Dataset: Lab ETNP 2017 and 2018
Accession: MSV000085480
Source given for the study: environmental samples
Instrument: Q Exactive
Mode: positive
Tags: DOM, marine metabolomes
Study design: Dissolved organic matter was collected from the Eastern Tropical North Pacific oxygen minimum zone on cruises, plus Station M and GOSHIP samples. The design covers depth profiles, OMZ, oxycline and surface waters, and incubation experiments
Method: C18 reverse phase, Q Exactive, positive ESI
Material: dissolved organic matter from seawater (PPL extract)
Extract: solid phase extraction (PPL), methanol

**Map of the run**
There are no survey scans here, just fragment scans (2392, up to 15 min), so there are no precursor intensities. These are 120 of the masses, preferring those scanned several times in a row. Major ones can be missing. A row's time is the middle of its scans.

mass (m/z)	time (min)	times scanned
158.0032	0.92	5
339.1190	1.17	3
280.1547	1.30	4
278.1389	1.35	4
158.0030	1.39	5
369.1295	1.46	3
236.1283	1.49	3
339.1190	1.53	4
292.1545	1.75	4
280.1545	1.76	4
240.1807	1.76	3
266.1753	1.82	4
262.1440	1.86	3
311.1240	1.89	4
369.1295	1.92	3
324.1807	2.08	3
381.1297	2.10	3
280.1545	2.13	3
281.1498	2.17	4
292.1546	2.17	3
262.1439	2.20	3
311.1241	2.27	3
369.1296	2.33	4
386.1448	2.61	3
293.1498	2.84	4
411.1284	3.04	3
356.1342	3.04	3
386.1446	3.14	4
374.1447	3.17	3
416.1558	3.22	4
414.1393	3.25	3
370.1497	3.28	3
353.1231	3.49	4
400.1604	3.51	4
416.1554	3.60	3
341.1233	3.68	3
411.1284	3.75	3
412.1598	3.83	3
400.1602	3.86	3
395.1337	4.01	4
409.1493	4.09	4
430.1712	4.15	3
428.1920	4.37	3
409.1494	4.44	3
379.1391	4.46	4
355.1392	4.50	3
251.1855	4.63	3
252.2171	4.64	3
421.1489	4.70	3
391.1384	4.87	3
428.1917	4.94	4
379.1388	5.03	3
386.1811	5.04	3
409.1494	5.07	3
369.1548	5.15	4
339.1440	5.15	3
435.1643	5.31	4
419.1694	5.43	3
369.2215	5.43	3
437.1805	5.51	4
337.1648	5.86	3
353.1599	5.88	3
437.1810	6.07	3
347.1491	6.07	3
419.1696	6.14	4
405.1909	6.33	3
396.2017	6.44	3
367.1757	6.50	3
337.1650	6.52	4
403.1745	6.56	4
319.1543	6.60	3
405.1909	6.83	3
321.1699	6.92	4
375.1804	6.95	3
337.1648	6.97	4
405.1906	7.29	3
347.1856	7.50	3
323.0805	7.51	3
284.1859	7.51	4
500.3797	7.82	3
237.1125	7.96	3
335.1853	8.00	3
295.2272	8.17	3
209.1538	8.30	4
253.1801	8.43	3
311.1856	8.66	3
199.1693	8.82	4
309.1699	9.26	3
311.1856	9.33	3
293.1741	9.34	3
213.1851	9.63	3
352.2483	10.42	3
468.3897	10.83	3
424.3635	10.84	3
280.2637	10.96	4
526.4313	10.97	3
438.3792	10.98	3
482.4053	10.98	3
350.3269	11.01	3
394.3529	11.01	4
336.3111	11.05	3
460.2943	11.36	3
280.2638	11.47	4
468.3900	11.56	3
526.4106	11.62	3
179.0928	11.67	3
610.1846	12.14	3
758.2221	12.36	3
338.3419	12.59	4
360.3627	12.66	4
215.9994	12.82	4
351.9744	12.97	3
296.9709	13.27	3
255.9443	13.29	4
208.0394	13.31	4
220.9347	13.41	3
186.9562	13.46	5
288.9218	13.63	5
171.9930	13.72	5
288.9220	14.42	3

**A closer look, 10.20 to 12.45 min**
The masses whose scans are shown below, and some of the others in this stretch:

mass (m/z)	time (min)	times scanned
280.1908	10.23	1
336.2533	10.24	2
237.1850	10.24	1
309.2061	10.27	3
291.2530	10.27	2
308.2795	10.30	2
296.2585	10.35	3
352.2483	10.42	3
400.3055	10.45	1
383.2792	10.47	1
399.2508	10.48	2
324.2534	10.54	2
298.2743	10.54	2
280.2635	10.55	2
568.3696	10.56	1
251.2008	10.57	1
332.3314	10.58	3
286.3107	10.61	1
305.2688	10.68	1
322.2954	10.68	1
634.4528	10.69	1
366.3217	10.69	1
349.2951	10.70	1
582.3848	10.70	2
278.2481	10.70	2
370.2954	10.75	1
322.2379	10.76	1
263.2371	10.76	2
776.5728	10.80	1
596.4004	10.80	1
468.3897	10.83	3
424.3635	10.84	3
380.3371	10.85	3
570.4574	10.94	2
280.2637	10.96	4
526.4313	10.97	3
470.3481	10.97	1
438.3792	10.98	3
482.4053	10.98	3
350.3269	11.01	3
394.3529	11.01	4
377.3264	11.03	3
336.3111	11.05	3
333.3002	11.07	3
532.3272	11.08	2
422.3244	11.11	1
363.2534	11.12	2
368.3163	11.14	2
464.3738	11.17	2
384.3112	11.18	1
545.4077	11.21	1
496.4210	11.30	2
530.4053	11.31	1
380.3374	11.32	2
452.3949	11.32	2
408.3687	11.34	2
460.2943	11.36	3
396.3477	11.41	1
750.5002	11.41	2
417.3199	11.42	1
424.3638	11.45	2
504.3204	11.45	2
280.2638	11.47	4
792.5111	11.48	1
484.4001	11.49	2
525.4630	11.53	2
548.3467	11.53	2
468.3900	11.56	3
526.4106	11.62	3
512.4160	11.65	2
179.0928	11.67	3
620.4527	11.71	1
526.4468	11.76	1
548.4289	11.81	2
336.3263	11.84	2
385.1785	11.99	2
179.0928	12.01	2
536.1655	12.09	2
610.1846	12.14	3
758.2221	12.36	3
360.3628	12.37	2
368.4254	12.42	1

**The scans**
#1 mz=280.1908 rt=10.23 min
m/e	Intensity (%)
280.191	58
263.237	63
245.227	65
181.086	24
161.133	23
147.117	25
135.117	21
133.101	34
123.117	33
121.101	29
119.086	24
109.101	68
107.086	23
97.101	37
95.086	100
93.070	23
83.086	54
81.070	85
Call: Ion formula probably C16H26NO3+. (p = 0.61).
Fragment ions:
81.070 C6H9+
83.086 C6H11+
93.070 C7H9+
95.086 C7H11+
97.101 C7H13+
107.086 C8H11+
109.101 C8H13+
119.086 C9H11+
121.101 C9H13+
123.117 C9H15+
133.101 C10H13+
135.117 C10H15+
147.117 C11H15+
161.133 C12H17+
181.086 C10H13O3+ loss of C6H13N
280.191 precursor

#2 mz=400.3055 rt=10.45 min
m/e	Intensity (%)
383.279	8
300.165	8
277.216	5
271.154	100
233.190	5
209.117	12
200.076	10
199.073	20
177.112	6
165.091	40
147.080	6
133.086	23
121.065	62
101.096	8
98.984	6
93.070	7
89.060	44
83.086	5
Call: Tentatively Triton X-45(n=4), CC(C)(C)CC(C)(C)c1ccc(OCCOCCOCCOCCO)cc1 or a related isomer (C22H38O5, [M+NH4]+). (p = 0.51).
Ranked candidates for C22H38O5 [M+NH4]+:
35% Triton X-45(n=4), CC(C)(C)CC(C)(C)c1ccc(OCCOCCOCCOCCO)cc1
65% not listed
Fragment ions:
83.086 C6H11+
93.070 C7H9+
101.096 C6H13O+
121.065 C8H9O+
147.080 C10H11O+
165.091 C10H13O2+
209.117 C12H17O3+
271.154 C14H23O5+
383.279 C22H39O5+ loss of NH3

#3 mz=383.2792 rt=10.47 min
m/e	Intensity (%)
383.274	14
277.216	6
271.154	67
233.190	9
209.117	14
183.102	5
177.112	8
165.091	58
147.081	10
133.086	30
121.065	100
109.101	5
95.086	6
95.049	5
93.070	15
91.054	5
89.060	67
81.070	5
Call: Elutes with scan 2, and together they fit one molecule, C22H38O5, as [M+NH4]+ there and [M+H]+ here. So this ion is probably C22H39O5+.
Fragment ions:
81.070 C6H9+
91.054 C7H7+
93.070 C7H9+
95.049 C6H7O+
95.086 C7H11+
109.101 C8H13+
121.065 C8H9O+
147.081 C10H11O+
165.091 C10H13O2+
183.102 C10H15O3+
209.117 C12H17O3+
233.190 C16H25O+
271.154 C14H23O5+
277.216 C18H29O2+

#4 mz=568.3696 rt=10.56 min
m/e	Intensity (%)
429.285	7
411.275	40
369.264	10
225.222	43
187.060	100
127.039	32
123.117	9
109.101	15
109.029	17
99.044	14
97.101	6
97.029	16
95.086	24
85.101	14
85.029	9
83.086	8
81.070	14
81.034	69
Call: C27H54NO11+; most likely C27H50O11 as [M+NH4]+. No structure assigned. (p = 0.99).
Fragment ions:
81.034 C5H5O+
81.070 C6H9+
83.086 C6H11+
85.029 C4H5O2+
85.101 C6H13+
95.086 C7H11+
97.029 C5H5O2+
97.101 C7H13+
99.044 C5H7O2+
109.029 C6H5O2+
109.101 C8H13+
123.117 C9H15+
127.039 C6H7O3+
187.060 C8H11O5+
225.222 C15H29O+

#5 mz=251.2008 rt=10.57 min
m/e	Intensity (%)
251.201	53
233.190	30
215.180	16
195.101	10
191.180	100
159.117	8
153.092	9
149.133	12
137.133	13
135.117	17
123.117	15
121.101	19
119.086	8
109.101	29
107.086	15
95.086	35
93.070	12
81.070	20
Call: C16H27O2+; most likely C16H26O2 as [M+H]+. No structure assigned. (p = 0.98).
Ranked candidates for C16H26O2 [M+H]+:
23% Sclareolide, CC1(C)CCCC2(C)C1CCC1(C)OC(=O)CC12
77% not listed
Fragment ions:
81.070 C6H9+
93.070 C7H9+
95.086 C7H11+
107.086 C8H11+
109.101 C8H13+
119.086 C9H11+
121.101 C9H13+
123.117 C9H15+
135.117 C10H15+
137.133 C10H17+
149.133 C11H17+
153.092 C9H13O2+ loss of C7H14
191.180 C14H23+ loss of C2H4O2
215.180 C16H23+ loss of 2 H2O
233.190 C16H25O+ loss of H2O
251.201 precursor

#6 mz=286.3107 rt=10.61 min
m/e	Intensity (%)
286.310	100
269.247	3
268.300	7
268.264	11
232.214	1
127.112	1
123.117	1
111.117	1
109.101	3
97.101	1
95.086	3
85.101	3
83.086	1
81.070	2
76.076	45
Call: C18H40NO+; most likely C18H39NO as [M+H]+. No structure assigned. (p = 0.95).
Fragment ions:
76.076 C3H10NO+
81.070 C6H9+
85.101 C6H13+
95.086 C7H11+
109.101 C8H13+
268.300 C18H38N+ loss of H2O
286.310 precursor

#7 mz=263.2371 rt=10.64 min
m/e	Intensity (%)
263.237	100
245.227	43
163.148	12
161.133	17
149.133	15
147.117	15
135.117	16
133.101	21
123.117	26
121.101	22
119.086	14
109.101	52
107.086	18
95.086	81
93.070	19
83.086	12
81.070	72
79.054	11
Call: Ion formula C18H31O+; adduct and structure open. (p = 1.00).
Fragment ions:
79.054 C6H7+
81.070 C6H9+
83.086 C6H11+
93.070 C7H9+
95.086 C7H11+
107.086 C8H11+
109.101 C8H13+
119.086 C9H11+
121.101 C9H13+
123.117 C9H15+
133.101 C10H13+
135.117 C10H15+
147.117 C11H15+
149.133 C11H17+
161.133 C12H17+
163.148 C12H19+
245.227 C18H29+ loss of H2O
263.237 precursor

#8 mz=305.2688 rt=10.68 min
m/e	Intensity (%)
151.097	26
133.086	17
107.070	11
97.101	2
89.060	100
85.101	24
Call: Ion formula C17H37O4+; adduct and structure open. (p = 1.00).
Fragment ions:
85.101 C6H13+
107.070 C4H11O3+
151.097 C6H15O4+

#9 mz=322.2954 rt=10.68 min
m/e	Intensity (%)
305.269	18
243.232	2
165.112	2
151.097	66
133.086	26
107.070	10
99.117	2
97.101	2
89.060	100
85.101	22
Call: Tentatively 2-[2-(2-undecoxyethoxy)ethoxy]ethanol, CCCCCCCCCCCOCCOCCOCCO or a related isomer (C17H36O4, [M+NH4]+). (p = 0.69).
Fragment ions:
85.101 C6H13+
107.070 C4H11O3+
151.097 C6H15O4+
305.269 C17H37O4+ loss of NH3

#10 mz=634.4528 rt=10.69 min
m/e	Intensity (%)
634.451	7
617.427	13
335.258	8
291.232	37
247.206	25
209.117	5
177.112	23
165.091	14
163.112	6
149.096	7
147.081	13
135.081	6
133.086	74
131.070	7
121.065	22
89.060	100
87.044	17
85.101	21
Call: [M+NH4]+, C33H60O10, CCCCCCCCCc1ccc(OCCOCCOCCOCCOCCOCCOCCOCCOCCO)cc1, Nonoxynol-9 [level 2].
Fragment ions:
85.101 C6H13+ (*CCCCCC)
87.044 C4H7O2+
89.060 C4H9O2+ (*CCOCCO)
121.065 C8H9O+
131.070 C6H11O3+
133.086 C6H13O3+ (*CCOCCOCCO)
135.081 C9H11O+
147.081 C10H11O+
149.096 C10H13O+
163.112 C11H15O+
165.091 C10H13O2+
177.112 C8H17O4+ (*CCOCCOCCOCCO)
209.117 C12H17O3+
247.206 C17H27O+ (*CCOc1ccc(CCCCCCCCC)cc1)
291.232 C19H31O2+ (*CCOCCOc1ccc(CCCCCCCCC)cc1)
335.258 C21H35O3+ (*CCOCCOCCOc1ccc(CCCCCCCCC)cc1)
617.427 C33H61O10+ loss of NH3
634.451 precursor

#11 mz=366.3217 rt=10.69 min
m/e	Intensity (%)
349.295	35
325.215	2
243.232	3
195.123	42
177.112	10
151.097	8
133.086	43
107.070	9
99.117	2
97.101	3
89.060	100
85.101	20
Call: C19H44NO5+; most likely C19H40O5 as [M+NH4]+. No structure assigned. (p = 0.99).
Ranked candidates for C19H40O5 [M+NH4]+:
49% 2-[2-[2-(2-undecoxyethoxy)ethoxy]ethoxy]ethanol, CCCCCCCCCCCOCCOCCOCCOCCO
51% not listed
Fragment ions:
85.101 C6H13+
107.070 C4H11O3+
151.097 C6H15O4+
195.123 C8H19O5+
349.295 C19H41O5+ loss of NH3

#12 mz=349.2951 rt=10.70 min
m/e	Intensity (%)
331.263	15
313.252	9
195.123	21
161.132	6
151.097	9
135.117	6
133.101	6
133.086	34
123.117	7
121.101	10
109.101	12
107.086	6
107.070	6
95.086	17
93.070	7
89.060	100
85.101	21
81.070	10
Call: Elutes with scan 11, and the two masses fit one molecule, C19H40O5, as [M+NH4]+ there and [M+H]+ here. Tentatively 2-[2-[2-(2-undecoxyethoxy)ethoxy]ethoxy]ethanol, CCCCCCCCCCCOCCOCCOCCOCCO or a related isomer (C19H40O5, [M+H]+). (p = 0.53).
Fragment ions:
81.070 C6H9+
85.101 C6H13+
93.070 C7H9+
95.086 C7H11+
107.070 C4H11O3+
107.086 C8H11+
109.101 C8H13+
121.101 C9H13+
123.117 C9H15+
133.101 C10H13+
135.117 C10H15+
151.097 C6H15O4+
161.132 C12H17+
195.123 C8H19O5+

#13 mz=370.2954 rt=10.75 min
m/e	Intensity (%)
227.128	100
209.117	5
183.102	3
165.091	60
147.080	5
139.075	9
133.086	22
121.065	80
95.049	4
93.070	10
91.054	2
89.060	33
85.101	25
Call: C21H40NO4+; most likely C21H36O4 as [M+NH4]+. No structure assigned. (p = 0.99).
Ranked candidates for C21H36O4 [M+NH4]+:
29% CCCCCCC(C)(C)c1ccc(OCCOCCOCCO)cc1
71% not listed
Fragment ions:
85.101 C6H13+
93.070 C7H9+
95.049 C6H7O+
121.065 C8H9O+
139.075 C8H11O2+
147.080 C10H11O+
165.091 C10H13O2+
227.128 C12H19O4+

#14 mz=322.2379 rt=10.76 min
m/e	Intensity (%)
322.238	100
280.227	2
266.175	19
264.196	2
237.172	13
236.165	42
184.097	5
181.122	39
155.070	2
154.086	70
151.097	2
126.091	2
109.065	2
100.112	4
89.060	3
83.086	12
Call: Ion formula C19H32NO3+; adduct and structure open. (p = 0.99).
Fragment ions:
83.086 C6H11+
100.112 C6H14N+
154.086 C8H12NO2+
181.122 C11H17O2+
184.097 C9H14NO3+
236.165 C14H22NO2+ loss of C5H10O
237.172 C14H23NO2+•
266.175 C15H24NO3+ loss of C4H8
322.238 precursor

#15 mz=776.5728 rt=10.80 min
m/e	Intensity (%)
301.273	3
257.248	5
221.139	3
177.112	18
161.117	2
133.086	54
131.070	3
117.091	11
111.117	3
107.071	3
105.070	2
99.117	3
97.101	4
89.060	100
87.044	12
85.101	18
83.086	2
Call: C38H82NO14+; most likely C38H78O14 as [M+NH4]+. No structure assigned. (p = 0.91).
Fragment ions:
85.101 C6H13+
87.044 C4H7O2+
89.060 C4H9O2+
97.101 C7H13+
117.091 C6H13O2+
133.086 C6H13O3+
177.112 C8H17O4+
257.248 C16H33O2+

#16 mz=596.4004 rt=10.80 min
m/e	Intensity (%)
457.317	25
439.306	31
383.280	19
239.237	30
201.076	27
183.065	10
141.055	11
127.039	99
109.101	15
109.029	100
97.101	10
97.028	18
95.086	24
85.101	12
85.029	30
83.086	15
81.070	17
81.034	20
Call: C29H58NO11+; most likely C29H54O11 as [M+NH4]+. No structure assigned. (p = 0.94).
Fragment ions:
81.034 C5H5O+
81.070 C6H9+
83.086 C6H11+
85.029 C4H5O2+
85.101 C6H13+
95.086 C7H11+
97.028 C5H5O2+
97.101 C7H13+
109.029 C6H5O2+
109.101 C8H13+
127.039 C6H7O3+
141.055 C7H9O3+
183.065 C9H11O4+
201.076 C9H13O5+
239.237 C16H31O+

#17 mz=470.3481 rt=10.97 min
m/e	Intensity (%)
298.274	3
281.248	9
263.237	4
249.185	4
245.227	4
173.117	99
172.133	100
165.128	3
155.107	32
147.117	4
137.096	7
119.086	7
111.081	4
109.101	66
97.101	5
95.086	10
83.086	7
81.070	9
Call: Ion formula probably C26H48NO6+. (p = 0.83).
Fragment ions:
81.070 C6H9+
83.086 C6H11+
95.086 C7H11+
97.101 C7H13+
109.101 C8H13+
119.086 C9H11+
137.096 C9H13O+
155.107 C9H15O2+
172.133 C9H18NO2+
173.117 C9H17O3+
263.237 C18H31O+
281.248 C18H33O2+

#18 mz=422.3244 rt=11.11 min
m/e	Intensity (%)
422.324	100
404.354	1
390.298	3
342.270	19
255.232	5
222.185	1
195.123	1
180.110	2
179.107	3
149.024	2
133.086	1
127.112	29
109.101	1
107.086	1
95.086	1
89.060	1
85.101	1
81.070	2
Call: Ion formula C23H45NNaO4+; adduct and structure open. Another ion of the same compound would help confirm this. (p = 0.92).
Fragment ions:
81.070 C6H9+
85.101 C6H13+
95.086 C7H11+
107.086 C8H11+
109.101 C8H13+
127.112 C8H15O+
179.107 C11H15O2+
255.232 C16H31O2+
390.298 C22H41NNaO3+ loss of CH4O
422.324 precursor

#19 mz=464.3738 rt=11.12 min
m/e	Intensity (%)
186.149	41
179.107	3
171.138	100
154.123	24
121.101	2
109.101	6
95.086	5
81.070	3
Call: Ion formula probably C28H50NO4+. (p = 0.89).
Fragment ions:
95.086 C7H11+
109.101 C8H13+
154.123 C9H16NO+
171.138 C10H19O2+
186.149 C10H20NO2+

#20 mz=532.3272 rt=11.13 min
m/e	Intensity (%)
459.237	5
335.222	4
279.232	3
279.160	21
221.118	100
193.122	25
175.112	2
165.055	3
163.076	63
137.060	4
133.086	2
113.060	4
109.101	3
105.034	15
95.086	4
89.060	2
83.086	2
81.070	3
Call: C30H46NO7+; most likely C30H42O7 as [M+NH4]+. No structure assigned. (p = 0.98).
Fragment ions:
105.034 C7H5O+
113.060 C6H9O2+
163.076 C10H11O2+
193.122 C12H17O2+
221.118 C13H17O3+
279.160 C16H23O4+

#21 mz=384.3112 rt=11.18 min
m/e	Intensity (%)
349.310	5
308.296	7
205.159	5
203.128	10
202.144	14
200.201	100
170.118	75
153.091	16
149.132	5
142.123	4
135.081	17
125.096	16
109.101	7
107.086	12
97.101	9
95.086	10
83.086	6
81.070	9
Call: Ion formula C22H42NO4+; adduct and structure open. (p = 0.99).
Fragment ions:
81.070 C6H9+
83.086 C6H11+
95.086 C7H11+
97.101 C7H13+
107.086 C8H11+
109.101 C8H13+
125.096 C8H13O+
135.081 C9H11O+
142.123 C8H16NO+
149.132 C11H17+
153.091 C9H13O2+
170.118 C9H16NO2+
200.201 C12H26NO+
202.144 C10H20NO3+
203.128 C10H19O4+
205.159 C14H21O+
308.296 C20H38NO+ loss of C2H4O3

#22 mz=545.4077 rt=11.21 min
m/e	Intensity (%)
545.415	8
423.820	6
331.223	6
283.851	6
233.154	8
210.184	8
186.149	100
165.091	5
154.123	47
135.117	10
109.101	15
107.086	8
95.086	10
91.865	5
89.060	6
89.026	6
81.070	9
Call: Small ions: 165.091 C10H13O2+, 154.123 C9H16NO+, 135.117 C10H15+, 109.101 C8H13+, 107.086 C8H11+, 95.086 C7H11+, 89.060 C4H9O2+, 81.070 C6H9+.

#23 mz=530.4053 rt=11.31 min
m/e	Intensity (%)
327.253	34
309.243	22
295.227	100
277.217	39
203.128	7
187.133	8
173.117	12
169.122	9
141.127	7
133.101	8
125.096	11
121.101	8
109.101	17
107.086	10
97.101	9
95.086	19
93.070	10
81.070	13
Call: C29H56NO7+; most likely C29H52O7 as [M+NH4]+. No structure assigned. (p = 0.95).
Fragment ions:
81.070 C6H9+
93.070 C7H9+
95.086 C7H11+
97.101 C7H13+
107.086 C8H11+
109.101 C8H13+
121.101 C9H13+
125.096 C8H13O+
133.101 C10H13+
141.127 C9H17O+
169.122 C10H17O2+
173.117 C9H17O3+
187.133 C10H19O3+
203.128 C10H19O4+
277.217 C18H29O2+
295.227 C18H31O3+
309.243 C19H33O3+
327.253 C19H35O4+

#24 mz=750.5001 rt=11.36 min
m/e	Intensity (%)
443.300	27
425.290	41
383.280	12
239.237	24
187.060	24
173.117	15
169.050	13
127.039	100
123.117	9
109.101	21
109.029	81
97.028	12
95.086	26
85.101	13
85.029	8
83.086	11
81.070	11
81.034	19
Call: Ion formula probably C38H72NO13+. (p = 0.83).
Fragment ions:
81.034 C5H5O+
81.070 C6H9+
83.086 C6H11+
85.029 C4H5O2+
85.101 C6H13+
95.086 C7H11+
97.028 C5H5O2+
109.029 C6H5O2+
109.101 C8H13+
123.117 C9H15+
127.039 C6H7O3+
169.050 C8H9O4+
173.117 C9H17O3+
187.060 C8H11O5+
239.237 C16H31O+
383.280 C22H39O5+
425.290 C24H41O6+
443.300 C24H43O7+

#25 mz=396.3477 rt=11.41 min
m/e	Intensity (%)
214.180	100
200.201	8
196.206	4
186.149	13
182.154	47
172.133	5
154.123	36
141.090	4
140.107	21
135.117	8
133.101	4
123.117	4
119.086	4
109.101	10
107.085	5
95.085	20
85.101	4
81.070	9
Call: C24H46NO3+; most likely C24H45NO3 as [M+H]+. No structure assigned. (p = 0.81).
Fragment ions:
81.070 C6H9+
85.101 C6H13+
95.085 C7H11+
107.085 C8H11+
109.101 C8H13+
123.117 C9H15+
135.117 C10H15+
140.107 C8H14NO+
154.123 C9H16NO+
172.133 C9H18NO2+
182.154 C11H20NO+
186.149 C10H20NO2+
196.206 C13H26N+
200.201 C12H26NO+
214.180 C12H24NO2+

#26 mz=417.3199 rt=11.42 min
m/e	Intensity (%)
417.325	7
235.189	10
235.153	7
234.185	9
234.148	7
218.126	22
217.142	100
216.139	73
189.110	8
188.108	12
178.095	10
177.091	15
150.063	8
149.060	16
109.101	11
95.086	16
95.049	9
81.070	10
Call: Ion formula C26H42NO3+; adduct and structure open. What was isolated is the M+1 isotope of that ion. (p = 0.95)

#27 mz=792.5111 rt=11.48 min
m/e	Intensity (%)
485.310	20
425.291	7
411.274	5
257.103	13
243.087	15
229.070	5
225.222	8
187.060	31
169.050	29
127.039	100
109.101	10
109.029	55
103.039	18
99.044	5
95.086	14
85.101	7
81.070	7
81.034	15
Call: C40H74NO14+; most likely C40H70O14 as [M+NH4]+. No structure assigned. (p = 0.93).
Fragment ions:
81.034 C5H5O+
81.070 C6H9+
85.101 C6H13+
95.086 C7H11+
99.044 C5H7O2+
103.039 C4H7O3+
109.029 C6H5O2+
109.101 C8H13+
127.039 C6H7O3+
169.050 C8H9O4+
187.060 C8H11O5+
225.222 C15H29O+
229.070 C10H13O6+
243.087 C11H15O6+
257.103 C12H17O6+
411.274 C23H39O6+
425.291 C24H41O6+
485.310 C26H45O8+

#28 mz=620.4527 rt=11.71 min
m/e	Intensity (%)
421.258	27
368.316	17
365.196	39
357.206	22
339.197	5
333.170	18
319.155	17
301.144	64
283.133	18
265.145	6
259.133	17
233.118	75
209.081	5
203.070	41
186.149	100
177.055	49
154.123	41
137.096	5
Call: Tentative formulas, best first: C36H62NO7+, score 0.88. Assuming C36H62NO7+: fragments: 421.258 C24H37O6+, 368.316 C22H42NO3+, 365.196 C20H29O6+, 333.170 C19H25O5+, 319.155 C18H23O5+, 301.144 C18H21O4+, 283.133 C18H19O3+, 259.133 C16H19O3+, 233.118 C14H17O3+, 209.081 C11H13O4+, 203.070 C12H11O3+, 186.149 C10H20NO2+, 177.055 C10H9O3+, 154.123 C9H16NO+, 137.096 C9H13O+.

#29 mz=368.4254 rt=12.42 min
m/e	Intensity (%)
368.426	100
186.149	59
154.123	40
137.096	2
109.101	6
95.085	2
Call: Small ions: 154.123 C9H16NO+, 109.101 C8H13+.

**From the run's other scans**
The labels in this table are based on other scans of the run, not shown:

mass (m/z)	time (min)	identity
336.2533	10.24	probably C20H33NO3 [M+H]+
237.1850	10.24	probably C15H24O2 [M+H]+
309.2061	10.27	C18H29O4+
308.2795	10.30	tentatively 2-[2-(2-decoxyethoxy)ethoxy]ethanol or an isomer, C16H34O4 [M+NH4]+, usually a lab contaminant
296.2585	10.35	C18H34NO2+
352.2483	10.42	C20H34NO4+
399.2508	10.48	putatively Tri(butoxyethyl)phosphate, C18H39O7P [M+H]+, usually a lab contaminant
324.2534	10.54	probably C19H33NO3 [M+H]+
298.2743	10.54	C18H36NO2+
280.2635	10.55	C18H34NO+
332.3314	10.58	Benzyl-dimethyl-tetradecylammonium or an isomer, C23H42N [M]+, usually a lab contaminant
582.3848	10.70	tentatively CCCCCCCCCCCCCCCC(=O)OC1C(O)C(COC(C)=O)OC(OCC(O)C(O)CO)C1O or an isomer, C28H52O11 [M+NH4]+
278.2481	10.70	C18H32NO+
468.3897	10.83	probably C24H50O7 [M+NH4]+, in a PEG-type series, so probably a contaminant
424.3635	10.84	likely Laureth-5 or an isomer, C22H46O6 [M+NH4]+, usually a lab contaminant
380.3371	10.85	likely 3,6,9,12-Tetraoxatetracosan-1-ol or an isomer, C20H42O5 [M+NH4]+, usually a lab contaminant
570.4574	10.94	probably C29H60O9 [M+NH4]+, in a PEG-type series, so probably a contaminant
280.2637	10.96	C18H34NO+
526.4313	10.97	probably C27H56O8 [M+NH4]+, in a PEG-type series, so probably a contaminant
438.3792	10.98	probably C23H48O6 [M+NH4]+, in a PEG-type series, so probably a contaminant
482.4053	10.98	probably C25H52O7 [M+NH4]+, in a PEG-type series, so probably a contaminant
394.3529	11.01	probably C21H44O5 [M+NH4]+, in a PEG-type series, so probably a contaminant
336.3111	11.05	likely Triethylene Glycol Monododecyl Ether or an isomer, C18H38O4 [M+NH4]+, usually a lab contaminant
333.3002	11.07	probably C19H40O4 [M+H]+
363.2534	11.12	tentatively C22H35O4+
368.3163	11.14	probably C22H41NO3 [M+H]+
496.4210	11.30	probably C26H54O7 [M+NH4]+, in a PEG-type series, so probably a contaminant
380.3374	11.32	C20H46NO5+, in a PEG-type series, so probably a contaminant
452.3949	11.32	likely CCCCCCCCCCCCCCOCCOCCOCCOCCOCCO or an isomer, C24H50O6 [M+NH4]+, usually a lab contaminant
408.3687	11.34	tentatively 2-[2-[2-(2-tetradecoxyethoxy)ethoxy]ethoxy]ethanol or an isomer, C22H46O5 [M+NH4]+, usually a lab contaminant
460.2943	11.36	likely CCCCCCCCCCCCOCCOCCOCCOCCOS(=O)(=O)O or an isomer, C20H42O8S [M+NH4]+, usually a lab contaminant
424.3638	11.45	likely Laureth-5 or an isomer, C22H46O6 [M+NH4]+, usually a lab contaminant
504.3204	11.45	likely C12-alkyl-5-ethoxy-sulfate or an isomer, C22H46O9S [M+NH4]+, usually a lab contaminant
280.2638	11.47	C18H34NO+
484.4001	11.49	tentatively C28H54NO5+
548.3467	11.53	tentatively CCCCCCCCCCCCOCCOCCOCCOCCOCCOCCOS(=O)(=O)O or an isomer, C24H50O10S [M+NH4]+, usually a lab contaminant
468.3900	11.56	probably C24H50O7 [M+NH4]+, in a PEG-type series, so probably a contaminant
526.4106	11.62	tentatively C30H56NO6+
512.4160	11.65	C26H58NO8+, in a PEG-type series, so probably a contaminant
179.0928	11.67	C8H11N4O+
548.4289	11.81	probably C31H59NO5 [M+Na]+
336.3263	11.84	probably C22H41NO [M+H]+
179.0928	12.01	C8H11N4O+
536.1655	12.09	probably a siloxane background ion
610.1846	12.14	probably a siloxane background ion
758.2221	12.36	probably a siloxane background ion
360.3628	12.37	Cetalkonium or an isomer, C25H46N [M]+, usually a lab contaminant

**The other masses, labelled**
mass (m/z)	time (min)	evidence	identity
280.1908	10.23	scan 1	tentatively C16H26NO3+
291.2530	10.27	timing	probably [M+H]+ of the molecule that gives 308.2795 (tentatively 2-[2-(2-decoxyethoxy)ethoxy]ethanol or an isomer), usually a lab contaminant
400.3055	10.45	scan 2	tentatively Triton X-45(n=4) or an isomer, C22H38O5 [M+NH4]+, usually a lab contaminant
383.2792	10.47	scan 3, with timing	probably [M+H]+ of the molecule that gives 400.3055 (tentatively Triton X-45(n=4) or an isomer), usually a lab contaminant
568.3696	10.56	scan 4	probably C27H50O11 [M+NH4]+
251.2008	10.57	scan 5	probably C16H26O2 [M+H]+
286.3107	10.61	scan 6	probably C18H39NO [M+H]+
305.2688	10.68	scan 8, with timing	probably [M+H]+ of the molecule that gives 322.2954 (tentatively 2-[2-(2-undecoxyethoxy)ethoxy]ethanol or an isomer), usually a lab contaminant
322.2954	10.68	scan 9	tentatively 2-[2-(2-undecoxyethoxy)ethoxy]ethanol or an isomer, C17H36O4 [M+NH4]+, usually a lab contaminant
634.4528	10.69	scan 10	putatively Nonoxynol-9, C33H60O10 [M+NH4]+, usually a lab contaminant
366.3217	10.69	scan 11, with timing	probably [M+NH4]+ of the molecule that gives 349.2951 (C19H40O5), usually a lab contaminant
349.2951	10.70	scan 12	tentatively 2-[2-[2-(2-undecoxyethoxy)ethoxy]ethoxy]ethanol or an isomer, C19H40O5 [M+H]+, usually a lab contaminant
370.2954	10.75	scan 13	probably C21H36O4 [M+NH4]+, in a PEG-type series, so probably a contaminant
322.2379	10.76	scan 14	C19H32NO3+
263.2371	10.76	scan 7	C18H31O+
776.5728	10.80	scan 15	probably C38H78O14 [M+NH4]+, in a PEG-type series, so probably a contaminant
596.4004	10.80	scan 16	probably C29H54O11 [M+NH4]+
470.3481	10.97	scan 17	tentatively C26H48NO6+
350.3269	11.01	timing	probably [M+NH4]+ of the molecule that gives 333.3002 (C19H40O4)
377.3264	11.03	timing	probably [M+H]+ of the molecule that gives 394.3529 (C21H44O5), in a PEG-type series, so probably a contaminant
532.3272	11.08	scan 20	probably C30H42O7 [M+NH4]+
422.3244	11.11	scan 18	probably C23H45NNaO4+
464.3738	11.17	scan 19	tentatively C28H50NO4+
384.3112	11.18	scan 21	C22H42NO4+
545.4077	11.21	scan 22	unknown
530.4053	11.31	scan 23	probably C29H52O7 [M+NH4]+
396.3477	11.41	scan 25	probably C24H45NO3 [M+H]+
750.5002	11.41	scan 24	tentatively C38H72NO13+
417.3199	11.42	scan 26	perhaps an isotope peak of C26H42NO3+
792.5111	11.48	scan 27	probably C40H70O14 [M+NH4]+
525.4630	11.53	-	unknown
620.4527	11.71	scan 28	unknown
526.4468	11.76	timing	probably [M+H]+ of the molecule that gives 548.4289 (C31H59NO5)
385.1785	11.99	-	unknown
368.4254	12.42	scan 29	unknown

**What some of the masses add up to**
- At 10.30 min, 2 masses probably come from one molecule, tentatively 2-[2-(2-decoxyethoxy)ethoxy]ethanol or an isomer (C16H34O4), usually a lab contaminant: 308.2795 [M+NH4]+ and 291.2530 [M+H]+.
- At 10.45 min, 2 masses probably come from one molecule, tentatively Triton X-45(n=4) or an isomer (C22H38O5), usually a lab contaminant: 400.3055 [M+NH4]+ and 383.2792 [M+H]+.
- At 10.68 min, 2 masses probably come from one molecule, tentatively 2-[2-(2-undecoxyethoxy)ethoxy]ethanol or an isomer (C17H36O4), usually a lab contaminant: 322.2954 [M+NH4]+ and 305.2688 [M+H]+.
- At 10.70 min, 2 masses probably come from one molecule, tentatively 2-[2-[2-(2-undecoxyethoxy)ethoxy]ethoxy]ethanol or an isomer (C19H40O5), usually a lab contaminant: 349.2951 [M+H]+ and 366.3217 [M+NH4]+.
- At 11.01 min, 2 masses probably come from one molecule, C21H44O5, in a PEG-type series, so probably a contaminant: 394.3529 [M+NH4]+ and 377.3264 [M+H]+.
- At 11.07 min, 2 masses probably come from one molecule, C19H40O4: 333.3002 [M+H]+ and 350.3269 [M+NH4]+.
- At 11.81 min, 2 masses probably come from one molecule, C31H59NO5: 548.4289 [M+Na]+ and 526.4468 [M+H]+.